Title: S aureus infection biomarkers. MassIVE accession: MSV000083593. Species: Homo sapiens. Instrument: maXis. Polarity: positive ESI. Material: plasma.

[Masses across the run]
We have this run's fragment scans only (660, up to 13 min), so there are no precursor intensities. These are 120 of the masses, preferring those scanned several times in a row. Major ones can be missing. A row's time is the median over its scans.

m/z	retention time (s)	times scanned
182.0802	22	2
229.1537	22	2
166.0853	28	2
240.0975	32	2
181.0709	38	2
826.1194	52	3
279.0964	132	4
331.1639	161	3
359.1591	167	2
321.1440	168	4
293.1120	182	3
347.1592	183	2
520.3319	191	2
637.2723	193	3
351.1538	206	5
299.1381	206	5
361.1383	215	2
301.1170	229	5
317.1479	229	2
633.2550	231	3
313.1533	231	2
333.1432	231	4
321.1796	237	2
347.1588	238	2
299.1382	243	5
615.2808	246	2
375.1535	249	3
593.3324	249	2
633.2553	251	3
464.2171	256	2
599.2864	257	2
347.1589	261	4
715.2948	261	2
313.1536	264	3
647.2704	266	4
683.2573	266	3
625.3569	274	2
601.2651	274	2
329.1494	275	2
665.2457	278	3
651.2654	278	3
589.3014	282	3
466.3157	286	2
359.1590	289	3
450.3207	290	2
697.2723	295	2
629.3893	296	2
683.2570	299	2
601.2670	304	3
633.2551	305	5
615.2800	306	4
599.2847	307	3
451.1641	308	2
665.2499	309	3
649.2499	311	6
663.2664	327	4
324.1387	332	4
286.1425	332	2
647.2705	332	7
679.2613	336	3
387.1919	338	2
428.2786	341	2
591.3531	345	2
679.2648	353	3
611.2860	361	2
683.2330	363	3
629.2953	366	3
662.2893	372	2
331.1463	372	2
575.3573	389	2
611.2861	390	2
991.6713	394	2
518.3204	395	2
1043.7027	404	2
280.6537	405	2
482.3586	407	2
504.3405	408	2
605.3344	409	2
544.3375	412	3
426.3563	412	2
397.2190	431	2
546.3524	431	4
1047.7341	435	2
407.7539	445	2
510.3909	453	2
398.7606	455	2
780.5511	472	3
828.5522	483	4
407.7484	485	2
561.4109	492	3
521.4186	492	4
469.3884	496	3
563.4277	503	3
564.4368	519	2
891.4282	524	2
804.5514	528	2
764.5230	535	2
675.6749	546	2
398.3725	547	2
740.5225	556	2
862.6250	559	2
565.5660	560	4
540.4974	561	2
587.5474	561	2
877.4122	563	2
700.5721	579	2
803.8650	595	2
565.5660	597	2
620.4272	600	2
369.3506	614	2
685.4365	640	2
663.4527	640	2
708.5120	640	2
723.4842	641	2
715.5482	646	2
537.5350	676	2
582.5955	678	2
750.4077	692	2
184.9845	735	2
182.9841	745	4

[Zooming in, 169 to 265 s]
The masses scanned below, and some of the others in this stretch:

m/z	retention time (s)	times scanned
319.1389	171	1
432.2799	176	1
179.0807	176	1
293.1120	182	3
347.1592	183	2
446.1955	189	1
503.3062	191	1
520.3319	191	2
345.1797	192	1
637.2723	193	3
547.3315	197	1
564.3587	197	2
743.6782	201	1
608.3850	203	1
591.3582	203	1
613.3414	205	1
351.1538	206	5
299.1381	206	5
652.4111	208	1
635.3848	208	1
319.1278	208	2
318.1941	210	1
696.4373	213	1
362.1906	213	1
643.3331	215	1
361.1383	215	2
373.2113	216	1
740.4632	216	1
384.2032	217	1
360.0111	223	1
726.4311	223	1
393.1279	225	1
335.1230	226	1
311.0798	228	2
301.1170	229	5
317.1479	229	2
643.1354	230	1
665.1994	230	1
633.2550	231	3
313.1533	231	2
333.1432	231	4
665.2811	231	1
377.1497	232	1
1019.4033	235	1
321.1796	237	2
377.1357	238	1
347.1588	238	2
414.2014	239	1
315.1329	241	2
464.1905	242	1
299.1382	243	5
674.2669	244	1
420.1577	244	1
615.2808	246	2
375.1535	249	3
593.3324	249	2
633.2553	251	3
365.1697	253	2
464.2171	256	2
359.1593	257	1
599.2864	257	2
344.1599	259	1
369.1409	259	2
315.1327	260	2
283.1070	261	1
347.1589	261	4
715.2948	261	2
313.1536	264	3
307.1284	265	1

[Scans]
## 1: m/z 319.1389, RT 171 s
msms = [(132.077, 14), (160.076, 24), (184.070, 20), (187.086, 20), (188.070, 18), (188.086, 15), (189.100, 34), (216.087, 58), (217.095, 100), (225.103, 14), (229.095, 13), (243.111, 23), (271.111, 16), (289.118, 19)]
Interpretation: Ranked ion formulas (unconfirmed): C15H19N4O4+ 0.30.

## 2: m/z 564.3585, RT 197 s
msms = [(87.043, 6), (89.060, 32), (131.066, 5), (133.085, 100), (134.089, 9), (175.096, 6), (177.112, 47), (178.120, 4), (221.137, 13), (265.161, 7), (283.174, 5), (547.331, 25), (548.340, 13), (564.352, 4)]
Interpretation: [M+NH4]+ of C24H50O13. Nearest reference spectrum dodecaethylene glycol, OCCOCCOCCOCCOCCOCCOCCOCCOCCOCCOCCOCCO; the fit is partial, so an isomer is as likely. (Organooxygen compounds).
Annotated peaks:
  564.352 C24H54NO13+ (precursor)
  547.331 C24H51O13+ loss of NH3
  265.161 C12H25O6+
  221.137 C10H21O5+
  177.112 C8H17O4+
  175.096 C8H15O4+
  133.085 C6H13O3+
  89.060 C4H9O2+
  87.043 C4H7O2+

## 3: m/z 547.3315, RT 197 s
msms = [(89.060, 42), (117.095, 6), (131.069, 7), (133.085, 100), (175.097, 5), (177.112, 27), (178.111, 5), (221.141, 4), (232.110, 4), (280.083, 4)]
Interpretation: Comes out with scan 2, and the two masses fit one molecule, C24H50O13, as [M+NH4]+ there and [M+H]+ here. The ion is then C24H51O13+.
Annotated peaks:
  177.112 C8H17O4+
  175.097 C8H15O4+
  133.085 C6H13O3+
  131.069 C6H11O3+
  89.060 C4H9O2+

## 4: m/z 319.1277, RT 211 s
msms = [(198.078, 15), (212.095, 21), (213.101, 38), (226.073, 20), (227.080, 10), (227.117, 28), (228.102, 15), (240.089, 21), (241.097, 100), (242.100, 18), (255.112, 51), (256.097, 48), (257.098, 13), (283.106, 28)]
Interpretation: Likely formula C16H18N2O5 ([M+H]+, ion C16H19N2O5+). (p = 0.91).
Annotated peaks:
  283.106 C16H15N2O3+ loss of 2 H2O
  256.097 C15H14NO3+ loss of CH5NO2
  255.112 C15H15N2O2+ loss of CH2O2 + H2O
  241.097 C14H13N2O2+ loss of C2H6O3
  228.102 C14H14NO2+ loss of C2H5NO3
  227.117 C14H15N2O+ loss of C2H4O4
  227.080 C13H11N2O2+ loss of C3H8O3
  213.101 C13H13N2O+ loss of C3H6O4
Chance of each structure for C16H18N2O5 [M+H]+:
  C=CC1=C(C)C(O)(C=C2NC(=O)C(CCC(=O)O)=C2C)NC1=O, p=9%
  C=CC1=C(C)C(=O)NC1(O)C=C1NC(=O)C(CCC(=O)O)=C1C, p=8%
  C=CC1=C(C)C(=O)NC1=CC1(O)NC(=O)C(CCC(=O)O)=C1C, p=5%
  other, p=78%

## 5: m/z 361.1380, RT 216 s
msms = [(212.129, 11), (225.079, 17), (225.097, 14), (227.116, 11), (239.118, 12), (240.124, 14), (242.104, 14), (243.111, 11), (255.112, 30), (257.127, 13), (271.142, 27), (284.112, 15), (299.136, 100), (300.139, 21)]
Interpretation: Likely formula C18H20N2O6 ([M+H]+, ion C18H21N2O6+). (p = 0.90).
Annotated peaks:
  299.136 C17H19N2O3+ loss of CH2O3
  284.112 C13H18NO6+ loss of C5H3N
  271.142 C16H19N2O2+ loss of C2H2O4
  257.127 C15H17N2O2+ loss of C3H4O4
  255.112 C15H15N2O2+ loss of C3H6O4
  243.111 C14H15N2O2+ loss of C4H6O4
  239.118 C15H15N2O+ loss of C3H6O5
  227.116 C14H15N2O+ loss of C4H6O5

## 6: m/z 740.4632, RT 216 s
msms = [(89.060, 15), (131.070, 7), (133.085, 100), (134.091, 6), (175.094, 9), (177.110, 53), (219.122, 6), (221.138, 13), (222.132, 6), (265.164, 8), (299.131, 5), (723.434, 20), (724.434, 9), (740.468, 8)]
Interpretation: Tentatively HO-PEG16-OH, OCCOCCOCCOCCOCCOCCOCCOCCOCCOCCOCCOCCOCCOCCOCCOCCO (C32H66O17, [M+NH4]+). (p = 0.66). Likely class: Organooxygen compounds.
Annotated peaks:
  740.468 C32H70NO17+ (precursor)
  724.434 C31H66NO17+ loss of CH4
  723.434 C32H67O17+ loss of NH3
  299.131 C11H23O9+
  265.164 C12H25O6+
  222.132 C9H20NO5+
  221.138 C10H21O5+
  219.122 C10H19O5+
  177.110 C8H17O4+
  133.085 C6H13O3+
  131.070 C6H11O3+
  89.060 C4H9O2+
Chance of each structure for C32H66O17 [M+NH4]+:
  HO-PEG16-OH, OCCOCCOCCOCCOCCOCCOCCOCCOCCOCCOCCOCCOCCOCCOCCOCCO, p=66%
  other, p=34%

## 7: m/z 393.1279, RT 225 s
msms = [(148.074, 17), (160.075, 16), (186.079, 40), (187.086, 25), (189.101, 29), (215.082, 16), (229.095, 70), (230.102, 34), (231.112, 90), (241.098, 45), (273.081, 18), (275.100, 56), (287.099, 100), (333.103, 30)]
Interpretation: Probably not a sample metabolite as such: calcium adduct ion, CaC14H27NO9+. (p = 0.55)

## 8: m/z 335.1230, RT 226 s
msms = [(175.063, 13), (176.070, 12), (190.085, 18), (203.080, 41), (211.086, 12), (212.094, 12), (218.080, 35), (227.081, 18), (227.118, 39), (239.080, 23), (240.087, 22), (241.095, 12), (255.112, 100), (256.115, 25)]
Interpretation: Probably not a sample metabolite as such: calcium adduct ion, CaC10H23N4O6+. (p = 0.52)

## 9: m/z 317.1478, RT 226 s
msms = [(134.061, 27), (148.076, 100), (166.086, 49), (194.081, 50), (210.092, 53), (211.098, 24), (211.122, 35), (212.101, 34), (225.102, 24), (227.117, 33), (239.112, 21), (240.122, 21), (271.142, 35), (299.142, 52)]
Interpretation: Likely formula C17H20N2O4 ([M+H]+, ion C17H21N2O4+). (p = 0.80).
Annotated peaks:
  271.142 C16H19N2O2+ loss of CH2O2
  240.122 C12H18NO4+ loss of C5H3N
  227.117 C14H15N2O+ loss of C3H6O3
  225.102 C14H13N2O+ loss of C3H8O3
  211.122 C14H15N2+ loss of C3H6O4
  194.081 C10H12NO3+ loss of C7H9NO
  166.086 C9H12NO2+ loss of C8H9NO2
  148.076 C9H10NO+ loss of C8H11NO3
  134.061 C8H8NO+ loss of C9H13NO3

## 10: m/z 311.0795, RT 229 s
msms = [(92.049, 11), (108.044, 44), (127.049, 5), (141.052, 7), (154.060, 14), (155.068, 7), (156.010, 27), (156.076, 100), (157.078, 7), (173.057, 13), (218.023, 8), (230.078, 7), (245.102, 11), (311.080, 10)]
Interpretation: Ion formula C12H15N4O4S+; adduct and structure open. (p = 1.00). Likely class: Benzene and substituted derivatives.
Annotated peaks:
  311.080 C12H15N4O4S+ (precursor)
  245.102 C12H13N4O2+ loss of H2O2S
  218.023 C6H8N3O4S+ loss of C6H7N
  156.076 C6H10N3O2+ loss of C6H5NO2S
  156.010 C6H6NO2S+ loss of C6H9N3O2
  154.060 C6H8N3O2+ loss of C6H7NO2S
  127.049 C5H7N2O2+ loss of C7H8N2O2S
  108.044 C6H6NO+
  92.049 C6H6N+

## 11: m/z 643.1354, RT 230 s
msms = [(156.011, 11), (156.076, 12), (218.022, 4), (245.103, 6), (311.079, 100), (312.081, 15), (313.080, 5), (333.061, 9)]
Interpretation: Ion formula C24H28N8NaO8S2+; adduct and structure open. (p = 0.98). Likely class: Benzene and substituted derivatives.
Annotated peaks:
  156.076 C6H10N3O2+

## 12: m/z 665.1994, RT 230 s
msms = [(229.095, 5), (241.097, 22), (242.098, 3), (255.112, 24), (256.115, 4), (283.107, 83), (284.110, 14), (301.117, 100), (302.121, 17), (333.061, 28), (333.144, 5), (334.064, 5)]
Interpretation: Ranked ion formulas (unconfirmed): C26H37N2O18+ 0.12.

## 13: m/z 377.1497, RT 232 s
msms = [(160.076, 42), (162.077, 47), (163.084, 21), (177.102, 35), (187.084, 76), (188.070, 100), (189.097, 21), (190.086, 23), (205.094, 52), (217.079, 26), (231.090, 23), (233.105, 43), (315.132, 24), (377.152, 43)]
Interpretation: Neutral losses: C6H10O4 to 231.090. Ranked ion formulas (unconfirmed): C22H21N2O4+ 0.71; C19H25N2O4S+ 0.21. Top candidate: [M+H]+ of C22H20N2O4. Assuming C22H21N2O4+: assigned product ions: 233.105 C16H13N2+, 231.090 C16H11N2+, 205.094 C11H13N2O2+, 190.086 C11H12NO2+, 188.070 C11H10NO2+, 187.084 C11H11N2O+, 177.102 C10H13N2O+, 160.076 C10H10NO+.

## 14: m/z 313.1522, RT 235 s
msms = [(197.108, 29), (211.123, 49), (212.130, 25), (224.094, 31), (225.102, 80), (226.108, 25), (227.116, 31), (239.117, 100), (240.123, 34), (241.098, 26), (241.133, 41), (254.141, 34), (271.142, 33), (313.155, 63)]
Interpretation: Likely formula C18H20N2O3 ([M+H]+, ion C18H21N2O3+). (p = 0.76).
Annotated peaks:
  313.155 C18H21N2O3+ (precursor)
  271.142 C16H19N2O2+ loss of C2H2O
  241.133 C15H17N2O+ loss of C3H4O2
  239.117 C15H15N2O+ loss of C3H6O2
  227.116 C14H15N2O+ loss of C4H6O2
  225.102 C14H13N2O+ loss of C4H8O2
  211.123 C14H15N2+ loss of C4H6O3
  197.108 C13H13N2+ loss of C5H8O3

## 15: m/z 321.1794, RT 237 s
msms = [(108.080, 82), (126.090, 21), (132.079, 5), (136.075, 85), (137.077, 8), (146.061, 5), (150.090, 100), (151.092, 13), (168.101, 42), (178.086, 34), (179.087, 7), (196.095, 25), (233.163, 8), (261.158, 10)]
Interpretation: Likely formula C17H24N2O4 ([M+H]+, ion C17H25N2O4+). (p = 0.87).
Annotated peaks:
  261.158 C15H21N2O2+ loss of C2H4O2
  233.163 C14H21N2O+ loss of C3H4O3
  196.095 C10H14NO3+ loss of C7H11NO
  178.086 C10H12NO2+ loss of C7H13NO2
  168.101 C9H14NO2+ loss of C8H11NO2
  150.090 C9H12NO+ loss of C8H13NO3
  136.075 C8H10NO+ loss of C9H15NO3
  132.079 C9H10N+ loss of C8H15NO4
  126.090 C7H12NO+ loss of C10H13NO3
  108.080 C7H10N+

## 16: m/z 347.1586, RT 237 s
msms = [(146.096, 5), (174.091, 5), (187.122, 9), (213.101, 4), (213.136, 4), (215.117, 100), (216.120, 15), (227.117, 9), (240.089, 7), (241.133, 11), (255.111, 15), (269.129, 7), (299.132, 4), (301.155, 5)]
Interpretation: Likely formula C18H22N2O5 ([M+H]+, ion C18H23N2O5+). (p = 0.87).
Annotated peaks:
  301.155 C17H21N2O3+ loss of CH2O2
  269.129 C16H17N2O2+ loss of C2H6O3
  255.111 C15H15N2O2+ loss of C3H8O3
  241.133 C15H17N2O+ loss of C3H6O4
  227.117 C14H15N2O+ loss of C4H8O4
  215.117 C13H15N2O+ loss of C5H8O4
  213.101 C13H13N2O+ loss of C5H10O4
  187.122 C12H15N2+ loss of C6H8O5
  174.091 C11H12NO+ loss of C7H11NO4
  146.096 C10H12N+

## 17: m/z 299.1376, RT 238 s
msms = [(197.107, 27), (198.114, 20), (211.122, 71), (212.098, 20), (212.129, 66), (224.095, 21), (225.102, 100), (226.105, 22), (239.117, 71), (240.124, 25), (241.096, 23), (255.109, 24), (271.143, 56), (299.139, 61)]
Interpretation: Likely formula C17H18N2O3 ([M+H]+, ion C17H19N2O3+). (p = 0.78).
Annotated peaks:
  299.139 C17H19N2O3+ (precursor)
  271.143 C16H19N2O2+ loss of CO
  241.096 C14H13N2O2+ loss of C3H6O
  239.117 C15H15N2O+ loss of C2H4O2
  225.102 C14H13N2O+ loss of C3H6O2
  211.122 C14H15N2+ loss of C3H4O3
  197.107 C13H13N2+ loss of C4H6O3

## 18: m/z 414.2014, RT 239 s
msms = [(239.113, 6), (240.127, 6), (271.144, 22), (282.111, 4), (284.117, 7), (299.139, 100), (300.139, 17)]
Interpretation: Likely formula C22H27N3O5 ([M+H]+, ion C22H28N3O5+). (p = 0.80).
Annotated peaks:
  300.139 C21H18NO+
  299.139 C17H19N2O3+ loss of C5H9NO2
  284.117 C19H14N3+
  271.144 C16H19N2O2+ loss of C6H9NO3
Chance of each structure for C22H27N3O5 [M+H]+:
  O=C(O)C1CCCN1C(=O)CCCCCN1C(=O)C2Cc3ccccc3CN2C1=O, p=16%
  other, p=84%

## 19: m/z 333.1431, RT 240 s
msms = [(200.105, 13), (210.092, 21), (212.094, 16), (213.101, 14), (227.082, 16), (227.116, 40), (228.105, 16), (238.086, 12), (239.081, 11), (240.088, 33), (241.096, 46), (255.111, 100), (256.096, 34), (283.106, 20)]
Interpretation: Best ion formula, uncertain: C17H21N2O5+. This ion alone may not settle the call. (p = 0.83).
Annotated peaks:
  283.106 C16H15N2O3+
  256.096 C15H14NO3+ loss of C2H7NO2
  255.111 C15H15N2O2+ loss of C2H6O3
  241.096 C14H13N2O2+ loss of C3H8O3
  239.081 C14H11N2O2+
  238.086 C15H12NO2+
  227.116 C14H15N2O+ loss of C3H6O4
  227.082 C13H11N2O2+ loss of C4H10O3
  213.101 C13H13N2O+ loss of C4H8O4
  210.092 C14H12NO+ loss of C3H9NO4
  200.105 C13H14NO+ loss of C4H7NO4

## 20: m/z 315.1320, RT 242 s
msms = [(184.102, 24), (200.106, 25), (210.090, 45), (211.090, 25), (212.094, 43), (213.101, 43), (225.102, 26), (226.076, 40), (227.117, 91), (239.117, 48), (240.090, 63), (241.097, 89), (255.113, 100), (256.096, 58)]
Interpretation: Likely formula C17H18N2O4 ([M+H]+, ion C17H19N2O4+). (p = 0.84).
Annotated peaks:
  256.096 C15H14NO3+ loss of C2H5NO
  255.113 C15H15N2O2+ loss of C2H4O2
  241.097 C14H13N2O2+ loss of C3H6O2
  239.117 C15H15N2O+ loss of C2H4O3
  227.117 C14H15N2O+ loss of C3H4O3
  225.102 C14H13N2O+ loss of C3H6O3
  213.101 C13H13N2O+ loss of C4H6O3
  210.090 C14H12NO+ loss of C3H7NO3
  200.106 C13H14NO+ loss of C4H5NO3
Chance of each structure for C17H18N2O4 [M+H]+:
  DMCM, CCc1c(C(=O)OC)ncc2[nH]c3cc(OC)c(OC)cc3c12, p=11%
  other, p=89%

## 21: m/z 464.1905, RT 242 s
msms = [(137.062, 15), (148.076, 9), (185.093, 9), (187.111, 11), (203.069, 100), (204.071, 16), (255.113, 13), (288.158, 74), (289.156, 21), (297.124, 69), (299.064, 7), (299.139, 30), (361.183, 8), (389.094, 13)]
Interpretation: Likely formula C23H29NO9 ([M+H]+, ion C23H30NO9+). A better scan would help confirm this. (p = 0.80).
Annotated peaks:
  297.124 C22H17O+
  289.156 C21H21O+
  288.158 C17H22NO3+ loss of C6H8O6
  203.069 C12H11O3+
  187.111 C13H15O+
  148.076 C9H10NO+
Chance of each structure for C23H29NO9 [M+H]+:
  COc1cc(C=CC=CC(=O)N2CCCCC2)ccc1OC1OC(C(=O)O)C(O)C(O)C1O (in silico), p=16%
  other, p=84%

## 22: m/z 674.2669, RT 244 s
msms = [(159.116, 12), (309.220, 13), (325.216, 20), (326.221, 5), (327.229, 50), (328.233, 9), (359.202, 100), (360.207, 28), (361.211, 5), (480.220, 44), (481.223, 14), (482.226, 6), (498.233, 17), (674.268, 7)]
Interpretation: Neutral losses: C6H8O6 to 498.233. Low-mass fragments fit 159.116 C12H15+.

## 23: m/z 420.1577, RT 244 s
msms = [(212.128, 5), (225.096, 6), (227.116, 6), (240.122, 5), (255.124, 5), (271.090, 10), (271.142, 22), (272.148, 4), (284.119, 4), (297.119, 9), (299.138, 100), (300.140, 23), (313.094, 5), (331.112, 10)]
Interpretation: Likely formula C20H25N3O5S ([M+H]+, ion C20H26N3O5S+). (p = 0.72).
Annotated peaks:
  299.138 C17H19N2O3+ loss of C3H7NO2S
  271.142 C16H19N2O2+ loss of C4H7NO3S
  271.090 C15H15N2OS+ loss of C5H11NO4
  240.122 C12H18NO4+ loss of C8H8N2OS
  227.116 C14H15N2O+ loss of C6H11NO4S
  212.128 C11H18NO3+

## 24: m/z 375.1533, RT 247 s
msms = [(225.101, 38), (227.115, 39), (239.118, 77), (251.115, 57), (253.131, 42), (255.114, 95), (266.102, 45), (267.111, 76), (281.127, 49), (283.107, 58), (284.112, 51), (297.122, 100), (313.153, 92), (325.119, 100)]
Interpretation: Likely formula C19H22N2O6 ([M+H]+, ion C19H23N2O6+). (p = 0.71).
Annotated peaks:
  313.153 C18H21N2O3+ loss of CH2O3
  297.122 C17H17N2O3+ loss of C2H6O3
  284.112 C13H18NO6+ loss of C6H5N
  283.107 C16H15N2O3+ loss of C3H8O3
  281.127 C17H17N2O2+ loss of C2H6O4
  267.111 C16H15N2O2+ loss of C3H8O4
  266.102 C13H16NO5+ loss of C6H7NO
  253.131 C16H17N2O+ loss of C3H6O5
  251.115 C16H15N2O+ loss of C3H8O5
  239.118 C15H15N2O+ loss of C4H8O5
  227.115 C14H15N2O+ loss of C5H8O5
  225.101 C14H13N2O+ loss of C5H10O5

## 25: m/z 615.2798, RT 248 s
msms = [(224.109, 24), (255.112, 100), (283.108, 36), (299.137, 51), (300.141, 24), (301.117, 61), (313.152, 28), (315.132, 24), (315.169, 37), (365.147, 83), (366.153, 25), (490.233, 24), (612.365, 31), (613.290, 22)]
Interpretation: Best ion formula, uncertain: C34H39N4O7+. (p = 0.54).
Annotated peaks:
  365.147 C21H21N2O4+
  315.169 C18H23N2O3+
  315.132 C17H19N2O4+
  313.152 C18H21N2O3+
  301.117 C16H17N2O4+
  299.137 C17H19N2O3+
  255.112 C15H15N2O2+

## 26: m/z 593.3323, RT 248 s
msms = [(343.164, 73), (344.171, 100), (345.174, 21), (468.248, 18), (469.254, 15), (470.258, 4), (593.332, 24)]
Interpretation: Likely formula C33H44N4O6 ([M+H]+, ion C33H45N4O6+). (p = 0.73). Likely class: Tetrapyrroles and derivatives.
Annotated peaks:
  593.332 C33H45N4O6+ (precursor)
  469.254 C28H37O6+ loss of C5H8N4
  343.164 C19H23N2O4+
Chance of each structure for C33H44N4O6 [M+H]+:
  CCC1=C(C)C(Cc2[nH]c(C=C3N=C(CC4NC(=O)C(C)C4CC)C(C)=C3CCC(=O)O)c(CCC(=O)O)c2C)NC1=O (in silico), p=16%
  other, p=84%

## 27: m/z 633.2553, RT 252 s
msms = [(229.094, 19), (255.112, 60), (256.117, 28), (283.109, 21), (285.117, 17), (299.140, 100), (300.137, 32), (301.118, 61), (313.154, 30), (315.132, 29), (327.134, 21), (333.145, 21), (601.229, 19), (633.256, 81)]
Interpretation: Best ion formula, uncertain: C33H37N4O9+. The call may need more than this one scan. (p = 0.61).
Annotated peaks:
  633.256 C33H37N4O9+ (precursor)
  601.229 C32H33N4O8+ loss of CH4O
  315.132 C17H19N2O4+
  313.154 C18H21N2O3+
  301.118 C16H17N2O4+
  299.140 C22H19O+
  283.109 C21H15O+
  255.112 C15H15N2O2+
  229.094 C13H13N2O2+

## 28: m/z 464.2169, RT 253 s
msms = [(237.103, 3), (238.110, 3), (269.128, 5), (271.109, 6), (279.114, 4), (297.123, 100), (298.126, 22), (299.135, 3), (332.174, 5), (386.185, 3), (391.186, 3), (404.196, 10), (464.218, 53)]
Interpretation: Likely formula C26H29N3O5 ([M+H]+, ion C26H30N3O5+). (p = 0.82). Likely class: Tetrapyrroles and derivatives.
Annotated peaks:
  464.218 C26H30N3O5+ (precursor)
  404.196 C24H26N3O3+ loss of C2H4O2
  332.174 C21H22N3O+ loss of C5H8O4
  297.123 C17H17N2O3+ loss of C9H13NO2
  271.109 C20H15O+ loss of C6H15N3O4
  269.128 C16H17N2O2+ loss of C10H13NO3

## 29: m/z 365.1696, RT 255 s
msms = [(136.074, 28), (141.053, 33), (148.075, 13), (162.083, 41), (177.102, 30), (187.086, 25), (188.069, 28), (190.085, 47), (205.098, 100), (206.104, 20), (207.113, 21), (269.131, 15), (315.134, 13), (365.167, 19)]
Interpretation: Best ion formula, uncertain: C18H25N2O6+. This ion alone may not settle the call. (p = 0.86).
Annotated peaks:
  365.167 C18H25N2O6+ (precursor)
  315.134 C17H19N2O4+
  207.113 C11H15N2O2+ loss of C7H10O4
  205.098 C11H13N2O2+ loss of C7H12O4
  190.085 C11H12NO2+ loss of C7H13NO4
  188.069 C11H10NO2+ loss of C7H15NO4
  187.086 C11H11N2O+ loss of C7H14O5
  177.102 C10H13N2O+ loss of C8H12O5
  148.075 C9H10NO+
  141.053 C7H9O3+
  136.074 C8H10NO+

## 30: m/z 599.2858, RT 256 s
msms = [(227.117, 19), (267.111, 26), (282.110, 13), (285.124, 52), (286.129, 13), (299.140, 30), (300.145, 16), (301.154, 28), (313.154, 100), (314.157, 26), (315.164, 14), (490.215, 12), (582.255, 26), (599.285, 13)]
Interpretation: [M+H]+ of C34H38N4O6; a weak lead is C=CC1=C(C)C(=Cc2[nH]c(Cc3[nH]c(C=C4NC(=O)C(C)=C4C=C)c(C)c3CCC(=O)O)c(CCC(=O)OC)c2C)NC1=O or something close to it. (p = 0.51). Likely class: Tetrapyrroles and derivatives.
Annotated peaks:
  599.285 C34H39N4O6+ (precursor)
  582.255 C34H36N3O6+ loss of NH3
  315.164 C13H23N4O5+
  313.154 C18H21N2O3+
  301.154 C17H21N2O3+
  267.111 C16H15N2O2+
  227.117 C14H15N2O+
Chance of each structure for C34H38N4O6 [M+H]+:
  C=CC1=C(C)C(=Cc2[nH]c(Cc3[nH]c(C=C4NC(=O)C(C)=C4C=C)c(C)c3CCC(=O)O)c(CCC(=O)OC)c2C)NC1=O, p=6%
  C=CC1=C(C)C(=O)NC1=Cc1[nH]c(Cc2[nH]c(C=C3NC(=O)C(C)=C3C=C)c(C)c2CCC(=O)OC)c(CCC(=O)O)c1C, p=4%
  other, p=90%

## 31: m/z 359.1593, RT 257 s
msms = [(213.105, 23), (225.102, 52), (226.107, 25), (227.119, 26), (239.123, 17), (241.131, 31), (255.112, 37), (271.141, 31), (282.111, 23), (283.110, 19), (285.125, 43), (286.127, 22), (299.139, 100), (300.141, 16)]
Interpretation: Likely formula C19H22N2O5 ([M+H]+, ion C19H23N2O5+). (p = 0.87).
Annotated peaks:
  299.139 C17H19N2O3+ loss of C2H4O2
  282.111 C17H16NO3+ loss of C2H7NO2
  271.141 C16H19N2O2+ loss of C3H4O3
  255.112 C15H15N2O2+ loss of C4H8O3
  241.131 C15H17N2O+ loss of C4H6O4
  225.102 C14H13N2O+ loss of C5H10O4

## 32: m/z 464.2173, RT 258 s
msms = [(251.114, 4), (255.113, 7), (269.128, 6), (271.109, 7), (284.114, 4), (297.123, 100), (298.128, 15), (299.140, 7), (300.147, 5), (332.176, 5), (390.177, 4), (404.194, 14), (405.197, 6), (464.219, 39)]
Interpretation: Likely formula C26H29N3O5 ([M+H]+, ion C26H30N3O5+). (p = 0.81). Likely class: Tetrapyrroles and derivatives.
Annotated peaks:
  464.219 C26H30N3O5+ (precursor)
  404.194 C24H26N3O3+ loss of C2H4O2
  332.176 C21H22N3O+ loss of C5H8O4
  300.147 C20H18N3+ loss of C6H12O5
  297.123 C17H17N2O3+ loss of C9H13NO2
  269.128 C16H17N2O2+ loss of C10H13NO3

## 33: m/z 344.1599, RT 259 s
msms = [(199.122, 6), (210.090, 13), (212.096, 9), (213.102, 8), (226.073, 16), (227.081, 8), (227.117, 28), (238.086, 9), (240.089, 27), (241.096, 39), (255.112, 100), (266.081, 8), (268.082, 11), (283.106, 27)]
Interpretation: Best ion formula, uncertain: C18H22N3O4+. (p = 0.52).
Annotated peaks:
  283.106 C16H15N2O3+ loss of C2H7NO
  266.081 C16H12NO3+
  255.112 C15H15N2O2+ loss of C3H7NO2
  241.096 C14H13N2O2+ loss of C4H9NO2
  238.086 C15H12NO2+ loss of C3H10N2O2
  227.117 C14H15N2O+ loss of C4H7NO3
  227.081 C13H11N2O2+ loss of C5H11NO2
  213.102 C13H13N2O+ loss of C5H9NO3
  210.090 C14H12NO+ loss of C4H10N2O3
  199.122 C13H15N2+ loss of C5H7NO4

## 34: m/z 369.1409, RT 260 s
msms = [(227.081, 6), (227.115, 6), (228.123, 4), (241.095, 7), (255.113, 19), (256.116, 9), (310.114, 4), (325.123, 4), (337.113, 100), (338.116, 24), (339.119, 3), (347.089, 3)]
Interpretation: Best ion formula, uncertain: C18H22N2NaO5+. This ion alone may not settle the call. (p = 0.82).
Annotated peaks:
  337.113 C17H18N2NaO4+ loss of CH4O
  255.113 C15H15N2O2+ loss of C3H7NaO3
  228.123 C11H18NO4+ loss of C7H4NNaO

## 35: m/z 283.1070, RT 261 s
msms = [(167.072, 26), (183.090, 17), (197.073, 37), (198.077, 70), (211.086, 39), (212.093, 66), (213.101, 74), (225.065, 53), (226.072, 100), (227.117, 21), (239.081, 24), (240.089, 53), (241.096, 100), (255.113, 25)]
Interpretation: Ion formula C16H15N2O3+; adduct and structure open. (p = 0.94).
Annotated peaks:
  255.113 C15H15N2O2+ loss of CO
  241.096 C14H13N2O2+ loss of C2H2O
  239.081 C14H11N2O2+ loss of C2H4O
  227.117 C14H15N2O+ loss of C2O2
  225.065 C13H9N2O2+ loss of C3H6O
  213.101 C13H13N2O+ loss of C3H2O2
  211.086 C13H11N2O+ loss of C3H4O2
  183.090 C12H11N2+ loss of C4H4O3

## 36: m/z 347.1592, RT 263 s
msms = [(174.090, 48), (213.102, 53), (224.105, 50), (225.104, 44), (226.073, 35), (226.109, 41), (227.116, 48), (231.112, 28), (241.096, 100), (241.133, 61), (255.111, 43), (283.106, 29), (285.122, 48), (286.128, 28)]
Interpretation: Best ion formula, uncertain: C18H23N2O5+. (p = 0.56).
Annotated peaks:
  285.122 C16H17N2O3+ loss of C2H6O2
  283.106 C16H15N2O3+
  255.111 C15H15N2O2+ loss of C3H8O3
  241.133 C15H17N2O+ loss of C3H6O4
  241.096 C14H13N2O2+ loss of C4H10O3
  231.112 C13H15N2O2+ loss of C5H8O3
  227.116 C14H15N2O+ loss of C4H8O4
  224.105 C15H14NO+ loss of C3H9NO4
  213.102 C13H13N2O+ loss of C5H10O4
  174.090 C11H12NO+ loss of C7H11NO4

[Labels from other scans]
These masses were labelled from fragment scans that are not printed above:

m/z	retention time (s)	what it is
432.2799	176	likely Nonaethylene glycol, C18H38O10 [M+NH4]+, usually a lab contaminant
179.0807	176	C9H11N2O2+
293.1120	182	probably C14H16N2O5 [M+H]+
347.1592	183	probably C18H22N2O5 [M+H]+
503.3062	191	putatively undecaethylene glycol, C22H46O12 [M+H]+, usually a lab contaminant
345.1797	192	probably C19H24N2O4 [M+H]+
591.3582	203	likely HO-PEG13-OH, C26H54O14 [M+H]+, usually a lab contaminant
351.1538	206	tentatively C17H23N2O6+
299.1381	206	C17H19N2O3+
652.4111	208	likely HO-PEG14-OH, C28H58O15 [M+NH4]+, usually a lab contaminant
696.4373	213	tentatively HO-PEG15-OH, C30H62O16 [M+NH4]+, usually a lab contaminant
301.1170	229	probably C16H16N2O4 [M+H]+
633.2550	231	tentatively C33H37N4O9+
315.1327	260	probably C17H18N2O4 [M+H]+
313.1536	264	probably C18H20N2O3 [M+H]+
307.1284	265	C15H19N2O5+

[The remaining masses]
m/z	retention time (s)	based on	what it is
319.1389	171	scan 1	no label
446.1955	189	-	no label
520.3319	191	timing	probably [M+NH4]+ of the molecule that gives 503.3062 (putatively undecaethylene glycol), usually a lab contaminant
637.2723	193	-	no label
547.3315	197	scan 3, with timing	probably [M+H]+ of the molecule that gives 564.3587 (tentatively dodecaethylene glycol or an isomer), usually a lab contaminant
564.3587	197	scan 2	tentatively dodecaethylene glycol or an isomer, C24H50O13 [M+NH4]+, usually a lab contaminant
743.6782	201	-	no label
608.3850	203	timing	probably [M+NH4]+ of the molecule that gives 591.3582 (likely HO-PEG13-OH), usually a lab contaminant
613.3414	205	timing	probably [M+Na]+ of the molecule that gives 591.3582 (likely HO-PEG13-OH), usually a lab contaminant
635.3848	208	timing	probably [M+H]+ of the molecule that gives 652.4111 (likely HO-PEG14-OH), usually a lab contaminant
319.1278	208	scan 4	probably C16H18N2O5 [M+H]+
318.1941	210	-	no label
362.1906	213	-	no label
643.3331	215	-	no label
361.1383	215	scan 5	probably C18H20N2O6 [M+H]+
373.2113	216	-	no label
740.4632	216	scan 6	tentatively HO-PEG16-OH, C32H66O17 [M+NH4]+, usually a lab contaminant
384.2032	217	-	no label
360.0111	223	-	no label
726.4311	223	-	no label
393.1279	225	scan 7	probably a calcium adduct ion
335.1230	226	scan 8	probably a calcium adduct ion
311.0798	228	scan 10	C12H15N4O4S+
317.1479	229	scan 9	probably C17H20N2O4 [M+H]+
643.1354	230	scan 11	C24H28N8NaO8S2+
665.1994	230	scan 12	no label
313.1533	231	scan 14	probably C18H20N2O3 [M+H]+
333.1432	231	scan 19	tentatively C17H21N2O5+
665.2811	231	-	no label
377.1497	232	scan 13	no label
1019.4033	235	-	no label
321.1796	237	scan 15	probably C17H24N2O4 [M+H]+
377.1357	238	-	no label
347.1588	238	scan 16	probably C18H22N2O5 [M+H]+
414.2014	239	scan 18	probably C22H27N3O5 [M+H]+
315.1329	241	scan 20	probably C17H18N2O4 [M+H]+
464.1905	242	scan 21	probably C23H29NO9 [M+H]+
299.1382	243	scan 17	probably C17H18N2O3 [M+H]+
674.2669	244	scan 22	no label
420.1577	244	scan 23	probably C20H25N3O5S [M+H]+
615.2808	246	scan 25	tentatively C34H39N4O7+
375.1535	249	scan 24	probably C19H22N2O6 [M+H]+
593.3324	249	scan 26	probably C33H44N4O6 [M+H]+
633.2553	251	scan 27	tentatively C33H37N4O9+
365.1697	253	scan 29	tentatively C18H25N2O6+
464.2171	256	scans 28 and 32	probably C26H29N3O5 [M+H]+
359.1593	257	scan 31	probably C19H22N2O5 [M+H]+
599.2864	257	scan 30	tentatively C=CC1=C(C)C(=Cc2[nH]c(Cc3[nH]c(C=C4NC(=O)C(C)=C4C=C)c(C)c3CCC(=O)O)c(CCC(=O)OC)c2C)NC1=O or an isomer, C34H38N4O6 [M+H]+
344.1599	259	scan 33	tentatively C18H22N3O4+
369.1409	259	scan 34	tentatively C18H22N2NaO5+
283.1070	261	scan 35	C16H15N2O3+
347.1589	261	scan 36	tentatively C18H23N2O5+
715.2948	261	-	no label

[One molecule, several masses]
- At 191 s, 2 masses probably come from one molecule, putatively undecaethylene glycol (C22H46O12), usually a lab contaminant: 503.3062 [M+H]+ and 520.3319 [M+NH4]+.
- At 197 s, 2 masses probably come from one molecule, tentatively dodecaethylene glycol or an isomer (C24H50O13), usually a lab contaminant: 564.3587 [M+NH4]+ and 547.3315 [M+H]+.
- At 203 s, 3 masses probably come from one molecule, likely HO-PEG13-OH (C26H54O14), usually a lab contaminant: 591.3582 [M+H]+, 613.3414 [M+Na]+ and 608.3850 [M+NH4]+.
- At 208 s, 2 masses probably come from one molecule, likely HO-PEG14-OH (C28H58O15), usually a lab contaminant: 652.4111 [M+NH4]+ and 635.3848 [M+H]+.